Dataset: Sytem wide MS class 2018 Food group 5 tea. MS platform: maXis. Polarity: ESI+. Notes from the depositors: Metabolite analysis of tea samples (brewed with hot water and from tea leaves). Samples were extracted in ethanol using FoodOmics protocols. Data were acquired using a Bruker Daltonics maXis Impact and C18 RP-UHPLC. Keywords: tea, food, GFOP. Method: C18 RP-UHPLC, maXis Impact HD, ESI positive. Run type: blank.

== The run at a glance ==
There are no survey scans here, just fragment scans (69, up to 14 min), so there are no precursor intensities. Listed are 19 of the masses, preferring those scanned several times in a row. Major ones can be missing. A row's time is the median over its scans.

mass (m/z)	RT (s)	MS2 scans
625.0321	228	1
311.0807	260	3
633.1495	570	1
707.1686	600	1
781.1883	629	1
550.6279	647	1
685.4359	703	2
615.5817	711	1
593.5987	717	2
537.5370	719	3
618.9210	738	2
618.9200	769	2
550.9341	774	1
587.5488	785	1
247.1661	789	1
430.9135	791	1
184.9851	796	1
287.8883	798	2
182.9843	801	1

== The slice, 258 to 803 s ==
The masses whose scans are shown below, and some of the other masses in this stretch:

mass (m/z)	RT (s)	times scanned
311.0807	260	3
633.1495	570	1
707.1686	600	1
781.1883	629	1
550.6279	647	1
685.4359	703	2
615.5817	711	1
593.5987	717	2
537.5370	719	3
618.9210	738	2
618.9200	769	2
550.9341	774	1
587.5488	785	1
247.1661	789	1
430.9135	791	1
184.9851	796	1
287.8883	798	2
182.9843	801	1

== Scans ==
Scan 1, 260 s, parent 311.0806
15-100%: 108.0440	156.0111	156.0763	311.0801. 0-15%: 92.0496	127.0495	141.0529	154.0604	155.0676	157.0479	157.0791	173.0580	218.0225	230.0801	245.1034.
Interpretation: Likely Sulfadimethoxine, COc1cc(NS(=O)(=O)c2ccc(N)cc2)nc(OC)n1 (C12H14N4O4S, [M+H]+). Confidence 0.79. Class: Benzene and substituted derivatives.
Possible structures for C12H14N4O4S [M+H]+ (probability):
- Sulfadimethoxine, COc1cc(NS(=O)(=O)c2ccc(N)cc2)nc(OC)n1 79%
- sulphamoprine, COc1cc(OC)nc(NS(=O)(=O)c2ccc(N)cc2)n1 9%
- Sulfadoxine, COc1ncnc(NS(=O)(=O)c2ccc(N)cc2)c1OC 5%
- other 7%
Fragment ions:
- 92.0496 = C6H6N+ from *c1ccc(N)cc1
- 108.0440 = C6H6NO+
- 154.0604 = C6H8N3O2+ from *Nc1cc(OC)nc(OC)n1
- 156.0111 = C6H6NO2S+ from *S(=O)(=O)c1ccc(N)cc1
- 156.0763 = C6H10N3O2+ from *Nc1cc(OC)nc(OC)n1
- 218.0225 = C6H8N3O4S+ from *S(=O)(=O)Nc1cc(OC)nc(OC)n1
- 311.0801 = C12H15N4O4S+ (precursor)

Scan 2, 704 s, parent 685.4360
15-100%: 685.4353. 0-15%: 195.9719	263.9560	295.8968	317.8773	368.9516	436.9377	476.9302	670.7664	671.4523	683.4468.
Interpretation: Tentative composition C42H63NaO4P+. Another ion of the same compound would help confirm this.

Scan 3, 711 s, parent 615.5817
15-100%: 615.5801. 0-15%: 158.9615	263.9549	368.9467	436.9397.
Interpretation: Likely inorganic or metal-containing ion. Confidence 0.65.

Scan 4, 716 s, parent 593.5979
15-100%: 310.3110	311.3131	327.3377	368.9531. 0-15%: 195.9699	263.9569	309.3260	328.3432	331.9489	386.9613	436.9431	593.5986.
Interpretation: Tentative composition C38H77N2O2+. A better scan would help confirm this.

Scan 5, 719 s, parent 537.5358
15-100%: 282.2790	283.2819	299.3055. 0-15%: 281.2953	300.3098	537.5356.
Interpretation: Tentatively N-[2-(hexadecanoylamino)ethyl]hexadecanamide, CCCCCCCCCCCCCCCC(=O)NCCNC(=O)CCCCCCCCCCCCCCC or a related isomer (C34H68N2O2, [M+H]+). Confidence 0.68. Class: Fatty Acyls.
Fragment ions:
- 282.2790 = C18H36NO+
- 299.3055 = C18H39N2O+
- 537.5356 = C34H69N2O2+ (precursor)

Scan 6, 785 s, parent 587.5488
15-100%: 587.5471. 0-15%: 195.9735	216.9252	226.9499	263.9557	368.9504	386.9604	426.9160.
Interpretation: Likely inorganic or metal-containing ion. Confidence 0.80.

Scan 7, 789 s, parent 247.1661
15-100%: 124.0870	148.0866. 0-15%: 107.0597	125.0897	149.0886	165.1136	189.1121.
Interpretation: Tentative composition C12H19N6+. Confidence 0.74.
Fragment ions:
- 107.0597 = C6H7N2+
- 124.0870 = C6H10N3+
- 148.0866 = C8H10N3+
- 165.1136 = C8H13N4+
- 189.1121 = C10H13N4+

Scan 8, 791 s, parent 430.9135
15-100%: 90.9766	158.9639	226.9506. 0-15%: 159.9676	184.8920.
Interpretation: Likely salt cluster ion. Confidence 0.84.

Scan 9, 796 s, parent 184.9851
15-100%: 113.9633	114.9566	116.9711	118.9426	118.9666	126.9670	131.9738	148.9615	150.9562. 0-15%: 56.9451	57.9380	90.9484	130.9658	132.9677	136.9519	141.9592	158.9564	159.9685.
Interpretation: Likely inorganic or metal-containing ion. Confidence 0.80.

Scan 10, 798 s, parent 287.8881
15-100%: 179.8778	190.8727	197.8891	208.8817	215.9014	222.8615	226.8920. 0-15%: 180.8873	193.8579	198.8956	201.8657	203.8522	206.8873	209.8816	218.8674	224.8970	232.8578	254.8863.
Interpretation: Likely inorganic or metal-containing ion. Confidence 0.80.

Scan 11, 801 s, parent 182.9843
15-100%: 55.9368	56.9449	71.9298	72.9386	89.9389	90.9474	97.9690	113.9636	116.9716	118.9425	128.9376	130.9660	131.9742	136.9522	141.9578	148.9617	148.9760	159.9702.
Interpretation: Likely inorganic or metal-containing ion. Confidence 0.80.

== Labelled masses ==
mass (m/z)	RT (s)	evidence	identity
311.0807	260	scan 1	likely Sulfadimethoxine, C12H14N4O4S [M+H]+, often an added standard
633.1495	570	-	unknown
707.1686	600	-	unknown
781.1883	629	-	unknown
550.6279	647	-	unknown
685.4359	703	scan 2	tentatively C42H63NaO4P+
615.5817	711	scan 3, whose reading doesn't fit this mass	unknown
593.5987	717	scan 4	tentatively C38H77N2O2+
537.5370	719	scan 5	tentatively N-[2-(hexadecanoylamino)ethyl]hexadecanamide or an isomer, C34H68N2O2 [M+H]+, usually a lab contaminant
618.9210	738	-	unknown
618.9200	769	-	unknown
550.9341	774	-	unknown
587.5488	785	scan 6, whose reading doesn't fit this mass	unknown
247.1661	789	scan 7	tentatively C12H19N6+
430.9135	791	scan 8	probably a salt cluster ion
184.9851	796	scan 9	probably an inorganic or metal-containing ion
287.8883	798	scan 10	probably an inorganic or metal-containing ion
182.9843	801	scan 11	probably an inorganic or metal-containing ion